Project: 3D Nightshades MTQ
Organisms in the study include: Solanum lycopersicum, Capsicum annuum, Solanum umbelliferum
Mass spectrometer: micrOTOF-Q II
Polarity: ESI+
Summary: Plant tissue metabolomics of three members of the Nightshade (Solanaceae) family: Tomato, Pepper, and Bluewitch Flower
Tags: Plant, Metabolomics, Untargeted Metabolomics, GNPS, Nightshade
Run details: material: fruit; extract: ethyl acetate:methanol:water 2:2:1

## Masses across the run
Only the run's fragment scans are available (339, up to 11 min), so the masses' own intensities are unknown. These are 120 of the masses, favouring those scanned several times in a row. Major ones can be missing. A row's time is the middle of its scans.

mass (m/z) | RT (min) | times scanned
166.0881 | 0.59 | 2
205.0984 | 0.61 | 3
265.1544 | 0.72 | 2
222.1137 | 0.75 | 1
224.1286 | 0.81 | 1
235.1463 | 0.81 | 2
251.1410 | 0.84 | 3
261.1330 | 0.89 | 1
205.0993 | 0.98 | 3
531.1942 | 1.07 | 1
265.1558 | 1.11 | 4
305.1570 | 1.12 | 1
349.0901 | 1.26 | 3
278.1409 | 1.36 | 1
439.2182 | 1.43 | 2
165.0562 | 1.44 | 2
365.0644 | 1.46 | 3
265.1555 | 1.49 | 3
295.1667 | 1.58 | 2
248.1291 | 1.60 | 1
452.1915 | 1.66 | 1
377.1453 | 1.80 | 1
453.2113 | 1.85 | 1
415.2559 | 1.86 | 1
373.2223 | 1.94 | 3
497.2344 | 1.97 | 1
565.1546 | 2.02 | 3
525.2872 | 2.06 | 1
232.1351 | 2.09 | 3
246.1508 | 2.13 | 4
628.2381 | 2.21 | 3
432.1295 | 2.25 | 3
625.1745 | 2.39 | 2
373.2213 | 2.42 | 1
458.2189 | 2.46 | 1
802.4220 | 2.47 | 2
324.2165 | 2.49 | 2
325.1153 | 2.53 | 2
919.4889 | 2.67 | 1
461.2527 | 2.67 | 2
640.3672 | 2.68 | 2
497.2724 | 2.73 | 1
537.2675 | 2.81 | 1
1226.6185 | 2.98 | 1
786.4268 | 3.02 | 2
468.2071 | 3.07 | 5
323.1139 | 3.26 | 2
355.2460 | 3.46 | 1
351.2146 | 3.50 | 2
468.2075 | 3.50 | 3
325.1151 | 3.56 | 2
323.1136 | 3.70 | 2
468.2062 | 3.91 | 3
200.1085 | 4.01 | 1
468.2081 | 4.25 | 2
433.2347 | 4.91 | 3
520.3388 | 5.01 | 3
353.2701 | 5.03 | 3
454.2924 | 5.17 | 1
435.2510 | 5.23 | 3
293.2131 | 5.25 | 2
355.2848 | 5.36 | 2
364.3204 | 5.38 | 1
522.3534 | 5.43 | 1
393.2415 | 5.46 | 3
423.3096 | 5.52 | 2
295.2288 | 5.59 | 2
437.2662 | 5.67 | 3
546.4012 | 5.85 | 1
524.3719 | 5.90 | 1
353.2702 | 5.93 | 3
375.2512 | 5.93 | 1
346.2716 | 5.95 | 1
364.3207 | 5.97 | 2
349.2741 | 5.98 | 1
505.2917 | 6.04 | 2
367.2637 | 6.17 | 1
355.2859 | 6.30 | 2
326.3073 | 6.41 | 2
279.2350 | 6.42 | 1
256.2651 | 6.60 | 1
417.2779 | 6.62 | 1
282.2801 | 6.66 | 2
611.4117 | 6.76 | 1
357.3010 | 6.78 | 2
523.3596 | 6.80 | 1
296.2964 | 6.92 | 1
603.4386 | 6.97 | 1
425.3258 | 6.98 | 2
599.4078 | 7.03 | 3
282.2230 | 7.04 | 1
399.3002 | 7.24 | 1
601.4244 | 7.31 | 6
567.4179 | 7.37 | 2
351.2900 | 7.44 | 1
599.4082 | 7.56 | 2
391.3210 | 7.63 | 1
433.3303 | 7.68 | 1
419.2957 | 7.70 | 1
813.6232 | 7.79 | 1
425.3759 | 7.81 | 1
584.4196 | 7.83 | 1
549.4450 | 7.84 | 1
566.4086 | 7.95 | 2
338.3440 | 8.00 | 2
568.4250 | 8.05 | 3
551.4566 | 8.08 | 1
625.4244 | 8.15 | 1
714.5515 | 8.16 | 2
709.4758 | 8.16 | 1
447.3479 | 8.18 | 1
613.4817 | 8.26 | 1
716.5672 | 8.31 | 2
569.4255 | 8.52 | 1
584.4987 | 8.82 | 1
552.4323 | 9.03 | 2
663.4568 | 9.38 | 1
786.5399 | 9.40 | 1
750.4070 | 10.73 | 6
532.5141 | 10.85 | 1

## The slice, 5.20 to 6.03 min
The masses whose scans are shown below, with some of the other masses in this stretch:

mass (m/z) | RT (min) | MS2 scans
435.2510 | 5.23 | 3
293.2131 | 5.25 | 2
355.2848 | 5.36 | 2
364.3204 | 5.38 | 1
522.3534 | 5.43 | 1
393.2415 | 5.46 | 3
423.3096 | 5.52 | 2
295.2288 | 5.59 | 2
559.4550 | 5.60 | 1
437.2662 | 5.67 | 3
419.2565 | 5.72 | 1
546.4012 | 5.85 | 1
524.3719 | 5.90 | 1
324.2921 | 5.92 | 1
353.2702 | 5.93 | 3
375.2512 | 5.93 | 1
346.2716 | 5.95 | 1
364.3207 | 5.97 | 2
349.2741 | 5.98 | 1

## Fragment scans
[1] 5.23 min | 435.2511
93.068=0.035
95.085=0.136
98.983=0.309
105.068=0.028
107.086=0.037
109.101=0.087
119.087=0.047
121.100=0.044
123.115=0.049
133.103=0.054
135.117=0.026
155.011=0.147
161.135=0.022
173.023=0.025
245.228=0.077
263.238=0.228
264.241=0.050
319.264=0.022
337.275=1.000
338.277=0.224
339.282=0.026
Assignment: A weak lead: LPA 18:2, C21H39O7P, [M+H]+. A better scan would help confirm this. Confidence 0.58.
Peak formulas, by exact mass: 337.275 C21H37O3+ loss of H3PO4 | 263.238 C18H31O+ | 245.228 C18H29+ | 155.011 C3H8O5P+ | 133.103 C10H13+ | 121.100 C9H13+ | 119.087 C9H11+ | 109.101 C8H13+ | 98.983 H4O4P+ | 95.085 C7H11+

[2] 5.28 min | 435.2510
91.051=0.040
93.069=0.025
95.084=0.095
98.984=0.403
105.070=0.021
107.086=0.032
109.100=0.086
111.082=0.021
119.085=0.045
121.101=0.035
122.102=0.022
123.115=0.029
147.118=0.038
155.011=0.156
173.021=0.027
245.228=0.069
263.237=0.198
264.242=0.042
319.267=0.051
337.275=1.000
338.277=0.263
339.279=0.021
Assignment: A weak lead: LPA 18:2, C21H39O7P, [M+H]+. A better scan would help confirm this. Confidence 0.59.
Peak formulas, by exact mass: 337.275 C21H37O3+ loss of H3PO4 | 263.237 C18H31O+ | 245.228 C18H29+ | 155.011 C3H8O5P+ | 119.085 C9H11+ | 109.100 C8H13+ | 98.984 H4O4P+

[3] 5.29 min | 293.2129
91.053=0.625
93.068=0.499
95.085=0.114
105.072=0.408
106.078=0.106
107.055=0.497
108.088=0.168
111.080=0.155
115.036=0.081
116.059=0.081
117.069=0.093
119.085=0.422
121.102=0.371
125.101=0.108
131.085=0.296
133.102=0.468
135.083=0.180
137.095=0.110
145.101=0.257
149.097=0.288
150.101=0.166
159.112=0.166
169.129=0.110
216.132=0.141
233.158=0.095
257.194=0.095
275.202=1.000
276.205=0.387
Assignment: The ion is C18H29O3+. Confidence 0.96.
Peak formulas, by exact mass: 275.202 C18H27O2+ loss of H2O | 257.194 C18H25O+ loss of 2 H2O | 149.097 C10H13O+ | 145.101 C11H13+ | 135.083 C9H11O+ | 133.102 C10H13+ | 131.085 C10H11+ | 121.102 C9H13+ | 119.085 C9H11+ | 117.069 C9H9+ | 111.080 C7H11O+ | 105.072 C8H9+ | 95.085 C7H11+ | 93.068 C7H9+
Ranked candidates for C18H28O3 [M+H]+: FA 18:4+1O, CCC=CCC1C(=O)C=CC1CCCCCCCC(=O)O, p=0.20 | 8-[3-oxo-2-[(E)-pent-2-enyl]cyclopenten-1-yl]octanoic acid, CCC=CCC1=C(CCCCCCCC(=O)O)CCC1=O, p=0.04 | none of these, p=0.76

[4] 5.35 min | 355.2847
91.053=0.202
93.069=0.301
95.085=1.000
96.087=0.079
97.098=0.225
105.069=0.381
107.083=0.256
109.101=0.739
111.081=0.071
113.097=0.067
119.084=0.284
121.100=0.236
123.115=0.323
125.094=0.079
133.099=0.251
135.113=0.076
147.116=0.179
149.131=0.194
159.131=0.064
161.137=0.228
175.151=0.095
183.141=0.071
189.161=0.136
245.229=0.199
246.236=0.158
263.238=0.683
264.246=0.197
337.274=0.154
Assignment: Ion C21H39O4+, likely [M+H]+ of C21H38O4; structure open. Confidence 0.92.
Peak formulas, by exact mass: 337.274 C21H37O3+ loss of H2O | 263.238 C18H31O+ loss of C3H8O3 | 245.229 C18H29+ | 175.151 C13H19+ | 147.116 C11H15+ | 121.100 C9H13+ | 113.097 C7H13O+ | 111.081 C7H11O+ | 109.101 C8H13+ | 105.069 C8H9+ | 95.085 C7H11+ | 93.069 C7H9+ | 91.053 C7H7+

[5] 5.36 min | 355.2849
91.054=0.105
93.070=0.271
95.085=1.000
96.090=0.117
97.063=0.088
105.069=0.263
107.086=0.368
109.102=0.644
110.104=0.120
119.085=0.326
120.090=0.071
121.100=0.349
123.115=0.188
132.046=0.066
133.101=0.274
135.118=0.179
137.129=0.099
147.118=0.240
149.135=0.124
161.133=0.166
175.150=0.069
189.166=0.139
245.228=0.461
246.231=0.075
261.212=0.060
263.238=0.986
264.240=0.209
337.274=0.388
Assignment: Ion C21H39O4+, likely [M+H]+ of C21H38O4; structure open. Confidence 0.93. Likely class: Fatty Acyls.
Peak formulas, by exact mass: 337.274 C21H37O3+ loss of H2O | 263.238 C18H31O+ loss of C3H8O3 | 245.228 C18H29+ | 189.166 C14H21+ | 175.150 C13H19+ | 161.133 C12H17+ | 147.118 C11H15+ | 135.118 C10H15+ | 133.101 C10H13+ | 121.100 C9H13+ | 119.085 C9H11+ | 109.102 C8H13+ | 107.086 C8H11+ | 105.069 C8H9+ | 95.085 C7H11+ | 93.070 C7H9+ | 91.054 C7H7+

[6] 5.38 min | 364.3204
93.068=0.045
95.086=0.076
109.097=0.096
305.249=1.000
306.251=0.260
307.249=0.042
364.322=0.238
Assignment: Ion C23H42NO2+, likely [M]+ of C23H42NO2; structure open. Confidence 0.96.
Peak formulas, by exact mass: 364.322 precursor | 305.249 C20H33O2+ loss of C3H9N | 95.086 C7H11+

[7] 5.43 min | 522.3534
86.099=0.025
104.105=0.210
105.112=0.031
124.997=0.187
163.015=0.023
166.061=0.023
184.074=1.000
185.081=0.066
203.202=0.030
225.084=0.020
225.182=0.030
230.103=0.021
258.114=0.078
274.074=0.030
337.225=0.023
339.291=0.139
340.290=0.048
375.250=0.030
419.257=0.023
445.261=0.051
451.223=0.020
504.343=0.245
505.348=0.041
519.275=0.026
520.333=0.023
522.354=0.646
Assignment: The ion is C26H53NO7P+. Confidence 1.00.
Peak formulas, by exact mass: 522.354 precursor | 504.343 C26H51NO6P+ loss of H2O | 339.291 C21H39O3+ | 185.081 C9H13O4+ | 184.074 C5H15NO4P+

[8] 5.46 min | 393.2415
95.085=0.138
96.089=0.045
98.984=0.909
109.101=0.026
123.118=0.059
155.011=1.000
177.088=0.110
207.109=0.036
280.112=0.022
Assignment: The ion is C19H38O6P+. Confidence 0.99.
Peak formulas, by exact mass: 155.011 C3H8O5P+ | 123.118 C9H15+ | 98.984 H4O4P+ | 95.085 C7H11+

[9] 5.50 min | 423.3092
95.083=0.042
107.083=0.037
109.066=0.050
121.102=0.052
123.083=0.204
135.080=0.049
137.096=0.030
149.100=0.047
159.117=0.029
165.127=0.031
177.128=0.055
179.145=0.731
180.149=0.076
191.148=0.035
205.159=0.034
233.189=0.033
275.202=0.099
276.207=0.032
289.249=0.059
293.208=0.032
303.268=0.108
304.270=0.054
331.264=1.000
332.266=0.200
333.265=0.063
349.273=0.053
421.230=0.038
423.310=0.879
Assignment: Ion C25H43O5+, likely [M+H]+ of C25H42O5; structure open. Confidence 0.91.
Peak formulas, by exact mass: 423.310 precursor | 349.273 C22H37O3+ loss of C3H6O2 | 331.264 C22H35O2+ loss of C3H8O3 | 303.268 C21H35O+ | 275.202 C18H27O2+ | 179.145 C12H19O+ | 177.128 C12H17O+ | 135.080 C9H11O+ | 123.083 C8H11O+ | 121.102 C9H13+ | 109.066 C7H9O+

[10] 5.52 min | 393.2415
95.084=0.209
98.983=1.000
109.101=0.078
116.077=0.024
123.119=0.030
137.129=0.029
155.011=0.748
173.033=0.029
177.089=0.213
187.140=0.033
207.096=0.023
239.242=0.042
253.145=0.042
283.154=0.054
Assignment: The ion is C19H38O6P+. Much of the strong signal is not assigned to this ion.

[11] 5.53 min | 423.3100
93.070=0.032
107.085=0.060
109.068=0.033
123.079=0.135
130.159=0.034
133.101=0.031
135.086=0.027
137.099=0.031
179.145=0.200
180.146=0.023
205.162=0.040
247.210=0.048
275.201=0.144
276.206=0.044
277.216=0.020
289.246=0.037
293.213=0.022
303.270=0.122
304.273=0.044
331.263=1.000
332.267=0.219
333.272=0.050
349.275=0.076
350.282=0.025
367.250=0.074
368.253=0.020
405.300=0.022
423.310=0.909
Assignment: Ion C25H43O5+, likely [M+H]+ of C25H42O5; structure open. Confidence 0.89.
Peak formulas, by exact mass: 423.310 precursor | 367.250 C21H35O5+ loss of C4H8 | 349.275 C22H37O3+ loss of C3H6O2 | 331.263 C22H35O2+ loss of C3H8O3 | 303.270 C21H35O+ | 275.201 C18H27O2+ | 179.145 C12H19O+ | 123.079 C8H11O+ | 107.085 C8H11+

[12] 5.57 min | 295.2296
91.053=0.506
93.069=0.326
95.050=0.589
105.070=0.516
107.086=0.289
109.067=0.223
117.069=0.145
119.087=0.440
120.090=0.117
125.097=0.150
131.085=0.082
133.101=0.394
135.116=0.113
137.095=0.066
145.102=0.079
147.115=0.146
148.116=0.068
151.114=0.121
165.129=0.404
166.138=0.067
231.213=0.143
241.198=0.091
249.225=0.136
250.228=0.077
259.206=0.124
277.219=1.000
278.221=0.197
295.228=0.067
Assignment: The ion is C18H31O3+. Confidence 0.99.
Peak formulas, by exact mass: 295.228 precursor | 277.219 C18H29O2+ loss of H2O | 259.206 C18H27O+ loss of 2 H2O | 249.225 C17H29O+ loss of CH2O2 | 241.198 C18H25+ loss of 3 H2O | 231.213 C17H27+ loss of CH2O2 + H2O | 165.129 C11H17O+ | 145.102 C11H13+ | 137.095 C9H13O+ | 135.116 C10H15+ | 133.101 C10H13+ | 131.085 C10H11+ | 125.097 C8H13O+ | 119.087 C9H11+ | 117.069 C9H9+ | 107.086 C8H11+ | 105.070 C8H9+ | 95.050 C6H7O+ | 93.069 C7H9+
Ranked candidates for C18H30O3 [M+H]+: CCCCCC1=C(CCCCCCCC(=O)O)CCC1=O (in silico), p=0.10 | 8-(5-hexylfuran-2-yl)octanoic acid, CCCCCCc1ccc(CCCCCCCC(=O)O)o1, p=0.06 | 8-(3-hexylfuran-2-yl)octanoic acid, CCCCCCc1ccoc1CCCCCCCC(=O)O, p=0.04 | CCCCCC1=C(CCCCCCCC(=O)O)C(=O)CC1 (in silico), p=0.03 | none of these, p=0.77

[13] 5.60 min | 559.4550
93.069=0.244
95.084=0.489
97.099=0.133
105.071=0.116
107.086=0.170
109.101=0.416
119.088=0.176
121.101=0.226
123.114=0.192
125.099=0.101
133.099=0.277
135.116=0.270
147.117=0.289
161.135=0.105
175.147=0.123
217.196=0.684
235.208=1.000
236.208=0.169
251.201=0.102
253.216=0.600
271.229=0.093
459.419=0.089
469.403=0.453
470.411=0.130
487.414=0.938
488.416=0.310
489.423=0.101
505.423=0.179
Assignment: Ion C32H63O7+, likely [M+H]+ of C32H62O7; structure open. Confidence 0.92.
Peak formulas, by exact mass: 505.423 C32H57O4+ loss of 3 H2O | 487.414 C32H55O3+ | 469.403 C32H53O2+ | 459.419 C31H55O2+ | 271.229 C16H31O3+ | 253.216 C16H29O2+ | 251.201 C16H27O2+ | 235.208 C16H27O+ | 217.196 C16H25+ | 161.135 C12H17+ | 147.117 C11H15+ | 135.116 C10H15+ | 121.101 C9H13+ | 119.088 C9H11+ | 109.101 C8H13+ | 107.086 C8H11+ | 105.071 C8H9+ | 95.084 C7H11+ | 93.069 C7H9+
Ranked candidates for C32H62O7 [M+H]+: O=C(O)CCCCCCCCC(O)CCCCCCOC(=O)CCCCCCCCC(O)CCCCCCO, p=0.17 | O=C(O)CCCCCCCCC(CCCCCCO)OC(=O)CCCCCCCCC(O)CCCCCCO, p=0.06 | none of these, p=0.77

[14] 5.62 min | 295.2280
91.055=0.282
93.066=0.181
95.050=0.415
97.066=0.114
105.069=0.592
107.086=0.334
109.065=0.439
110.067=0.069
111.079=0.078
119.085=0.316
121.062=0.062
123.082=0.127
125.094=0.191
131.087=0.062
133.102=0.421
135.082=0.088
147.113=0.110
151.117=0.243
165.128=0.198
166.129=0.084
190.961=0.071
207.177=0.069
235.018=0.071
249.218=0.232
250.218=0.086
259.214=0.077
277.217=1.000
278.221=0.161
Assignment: The ion is C18H31O3+. Confidence 0.99.
Peak formulas, by exact mass: 277.217 C18H29O2+ loss of H2O | 207.177 C14H23O+ loss of C4H8O2 | 165.128 C11H17O+ | 135.082 C9H11O+ | 133.102 C10H13+ | 131.087 C10H11+ | 123.082 C8H11O+ | 119.085 C9H11+ | 111.079 C7H11O+ | 109.065 C7H9O+ | 107.086 C8H11+ | 105.069 C8H9+ | 97.066 C6H9O+ | 95.050 C6H7O+ | 91.055 C7H7+

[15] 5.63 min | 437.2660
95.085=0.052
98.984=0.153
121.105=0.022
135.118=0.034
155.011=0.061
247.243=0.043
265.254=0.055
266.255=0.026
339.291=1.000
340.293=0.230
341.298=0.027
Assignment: Ion C21H42O7P+, likely [M+H]+ of C21H41O7P; structure open. Confidence 0.94. Likely class: Glycerophospholipids.
Peak formulas, by exact mass: 339.291 C21H39O3+ loss of H3PO4 | 265.254 C18H33O+ | 247.243 C18H31+ | 155.011 C3H8O5P+ | 98.984 H4O4P+ | 95.085 C7H11+

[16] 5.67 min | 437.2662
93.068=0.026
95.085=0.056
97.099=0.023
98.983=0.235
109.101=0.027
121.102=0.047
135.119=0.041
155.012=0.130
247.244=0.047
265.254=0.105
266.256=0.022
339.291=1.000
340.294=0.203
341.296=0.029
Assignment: Ion C21H42O7P+, likely [M+H]+ of C21H41O7P; structure open. Confidence 1.00.
Peak formulas, by exact mass: 339.291 C21H39O3+ loss of H3PO4 | 265.254 C18H33O+ | 247.244 C18H31+ | 135.119 C10H15+ | 121.102 C9H13+ | 98.983 H4O4P+ | 95.085 C7H11+

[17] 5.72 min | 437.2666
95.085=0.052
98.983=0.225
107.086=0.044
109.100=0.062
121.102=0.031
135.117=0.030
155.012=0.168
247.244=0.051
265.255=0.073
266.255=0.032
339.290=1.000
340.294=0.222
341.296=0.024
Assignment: Ion C21H42O7P+, likely [M+H]+ of C21H41O7P; structure open. Confidence 0.99.
Peak formulas, by exact mass: 339.290 C21H39O3+ loss of H3PO4 | 265.255 C18H33O+ | 247.244 C18H31+ | 107.086 C8H11+ | 98.983 H4O4P+ | 95.085 C7H11+

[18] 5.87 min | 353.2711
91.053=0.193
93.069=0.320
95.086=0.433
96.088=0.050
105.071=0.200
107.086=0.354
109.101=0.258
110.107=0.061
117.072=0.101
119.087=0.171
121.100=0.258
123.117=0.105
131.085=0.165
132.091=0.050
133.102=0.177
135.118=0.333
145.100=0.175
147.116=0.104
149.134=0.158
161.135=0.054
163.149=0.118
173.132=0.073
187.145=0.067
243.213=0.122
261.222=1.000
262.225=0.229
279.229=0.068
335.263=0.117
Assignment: Ion C21H37O4+, likely [M+H]+ of C21H36O4; structure open. Confidence 0.97.
Peak formulas, by exact mass: 335.263 C21H35O3+ loss of H2O | 261.222 C18H29O+ loss of C3H8O3 | 243.213 C18H27+ | 173.132 C13H17+ | 163.149 C12H19+ | 149.134 C11H17+ | 147.116 C11H15+ | 135.118 C10H15+ | 133.102 C10H13+ | 131.085 C10H11+ | 123.117 C9H15+ | 121.100 C9H13+ | 119.087 C9H11+ | 117.072 C9H9+ | 109.101 C8H13+ | 107.086 C8H11+ | 105.071 C8H9+ | 95.086 C7H11+ | 93.069 C7H9+ | 91.053 C7H7+

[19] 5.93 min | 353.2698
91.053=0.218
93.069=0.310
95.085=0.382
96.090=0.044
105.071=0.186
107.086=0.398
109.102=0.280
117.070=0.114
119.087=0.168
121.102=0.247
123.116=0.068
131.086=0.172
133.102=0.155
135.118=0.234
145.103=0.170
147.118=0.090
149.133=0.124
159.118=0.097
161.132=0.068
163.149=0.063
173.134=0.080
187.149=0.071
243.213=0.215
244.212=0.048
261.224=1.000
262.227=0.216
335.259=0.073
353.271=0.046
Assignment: Ion C21H37O4+, likely [M+H]+ of C21H36O4; structure open. A better scan would help confirm this. Confidence 0.86.
Peak formulas, by exact mass: 353.271 precursor | 335.259 C21H35O3+ loss of H2O | 261.224 C18H29O+ loss of C3H8O3 | 243.213 C18H27+ | 187.149 C14H19+ | 173.134 C13H17+ | 163.149 C12H19+ | 161.132 C12H17+ | 159.118 C12H15+ | 149.133 C11H17+ | 147.118 C11H15+ | 145.103 C11H13+ | 135.118 C10H15+ | 133.102 C10H13+ | 131.086 C10H11+ | 123.116 C9H15+ | 121.102 C9H13+ | 119.087 C9H11+ | 117.070 C9H9+ | 109.102 C8H13+ | 107.086 C8H11+ | 105.071 C8H9+ | 95.085 C7H11+ | 93.069 C7H9+ | 91.053 C7H7+

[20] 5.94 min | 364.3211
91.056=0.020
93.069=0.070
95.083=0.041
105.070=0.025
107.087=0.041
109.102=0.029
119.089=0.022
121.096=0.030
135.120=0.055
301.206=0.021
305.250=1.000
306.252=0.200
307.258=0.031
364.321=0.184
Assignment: Ion C23H42NO2+, likely [M]+ of C23H42NO2; structure open. Confidence 0.96. Likely class: Organonitrogen compounds.
Peak formulas, by exact mass: 364.321 precursor | 305.250 C20H33O2+ loss of C3H9N | 107.087 C8H11+ | 93.069 C7H9+

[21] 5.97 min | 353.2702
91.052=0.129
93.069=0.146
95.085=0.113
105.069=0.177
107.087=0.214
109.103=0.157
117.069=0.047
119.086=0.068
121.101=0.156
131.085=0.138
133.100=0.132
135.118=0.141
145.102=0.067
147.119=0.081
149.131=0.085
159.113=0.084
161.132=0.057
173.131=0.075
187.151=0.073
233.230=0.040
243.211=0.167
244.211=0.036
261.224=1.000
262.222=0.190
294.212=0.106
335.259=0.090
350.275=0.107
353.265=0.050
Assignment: Ion C21H37O4+, likely [M+H]+ of C21H36O4; structure open. A better scan would help confirm this. Confidence 0.92.
Peak formulas, by exact mass: 335.259 C21H35O3+ loss of H2O | 261.224 C18H29O+ loss of C3H8O3 | 243.211 C18H27+ | 187.151 C14H19+ | 173.131 C13H17+ | 161.132 C12H17+ | 149.131 C11H17+ | 147.119 C11H15+ | 145.102 C11H13+ | 135.118 C10H15+ | 133.100 C10H13+ | 131.085 C10H11+ | 121.101 C9H13+ | 119.086 C9H11+ | 117.069 C9H9+ | 109.103 C8H13+ | 107.087 C8H11+ | 105.069 C8H9+ | 95.085 C7H11+ | 93.069 C7H9+

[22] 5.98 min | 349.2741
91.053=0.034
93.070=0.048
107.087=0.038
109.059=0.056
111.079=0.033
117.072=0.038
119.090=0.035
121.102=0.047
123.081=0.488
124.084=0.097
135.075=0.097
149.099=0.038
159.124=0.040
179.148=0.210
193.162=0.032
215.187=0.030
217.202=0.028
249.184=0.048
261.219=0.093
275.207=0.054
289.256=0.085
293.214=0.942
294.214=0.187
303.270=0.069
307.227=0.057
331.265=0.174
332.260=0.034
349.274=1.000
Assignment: Ion C22H37O3+, likely [M+H]+ of C22H36O3; structure open. Confidence 0.75.
Peak formulas, by exact mass: 349.274 precursor | 331.265 C22H35O2+ loss of H2O | 307.227 C19H31O3+ loss of C3H6 | 303.270 C21H35O+ loss of CH2O2 | 293.214 C18H29O3+ loss of C4H8 | 289.256 C20H33O+ loss of C2H4O2 | 261.219 C18H29O+ loss of C4H8O2 | 249.184 C16H25O2+ | 123.081 C8H11O+ | 121.102 C9H13+ | 117.072 C9H9+ | 107.087 C8H11+ | 93.070 C7H9+
Ranked candidates for C22H36O3 [M+H]+: CCCC=Cc1oc(CCCCCCCCCCC(=O)O)c(C)c1C, p=0.41 | none of these, p=0.59

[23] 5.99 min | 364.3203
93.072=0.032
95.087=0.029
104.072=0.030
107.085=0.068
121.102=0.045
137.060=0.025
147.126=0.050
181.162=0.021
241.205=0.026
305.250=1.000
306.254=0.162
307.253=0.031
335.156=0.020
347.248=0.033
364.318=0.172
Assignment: Ion C23H42NO2+, likely [M]+ of C23H42NO2; structure open. Confidence 0.94.
Peak formulas, by exact mass: 364.318 precursor | 305.250 C20H33O2+ loss of C3H9N | 121.102 C9H13+ | 107.085 C8H11+

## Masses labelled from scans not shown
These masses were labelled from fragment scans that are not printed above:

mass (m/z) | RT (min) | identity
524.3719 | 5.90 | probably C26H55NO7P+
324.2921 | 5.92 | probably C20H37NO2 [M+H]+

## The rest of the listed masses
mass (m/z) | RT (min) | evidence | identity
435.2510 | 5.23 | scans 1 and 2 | tentatively LPA 18:2, C21H39O7P [M+H]+
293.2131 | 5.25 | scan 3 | C18H29O3+
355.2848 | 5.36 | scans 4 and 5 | probably C21H38O4 [M+H]+
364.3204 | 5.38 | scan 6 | probably C23H42NO2 [M]+
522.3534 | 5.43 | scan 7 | C26H53NO7P+
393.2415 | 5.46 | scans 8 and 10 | C19H38O6P+
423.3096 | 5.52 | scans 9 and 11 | probably C25H42O5 [M+H]+
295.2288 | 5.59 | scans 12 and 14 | C18H31O3+
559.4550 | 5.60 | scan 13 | probably C32H62O7 [M+H]+
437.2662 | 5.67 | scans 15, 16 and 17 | probably C21H41O7P [M+H]+
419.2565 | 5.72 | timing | probably [M+H-H2O]+ of the molecule that gives 437.2662 (C21H41O7P)
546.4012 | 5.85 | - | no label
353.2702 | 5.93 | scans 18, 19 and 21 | probably C21H36O4 [M+H]+
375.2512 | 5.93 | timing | probably [M+Na]+ of the molecule that gives 353.2702 (C21H36O4)
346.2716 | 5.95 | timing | probably [M+Na]+ of the molecule that gives 324.2921 (C20H37NO2)
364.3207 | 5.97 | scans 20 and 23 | probably C23H42NO2 [M]+
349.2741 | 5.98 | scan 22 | probably C22H36O3 [M+H]+

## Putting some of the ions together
- At 5.67 min, 2 masses probably come from one molecule, C21H41O7P: 437.2662 [M+H]+ and 419.2565 [M+H-H2O]+.
- At 5.92 min, 2 masses probably come from one molecule, C20H37NO2: 324.2921 [M+H]+ and 346.2716 [M+Na]+.
- At 5.93 min, 2 masses probably come from one molecule, C21H36O4: 353.2702 [M+H]+ and 375.2512 [M+Na]+.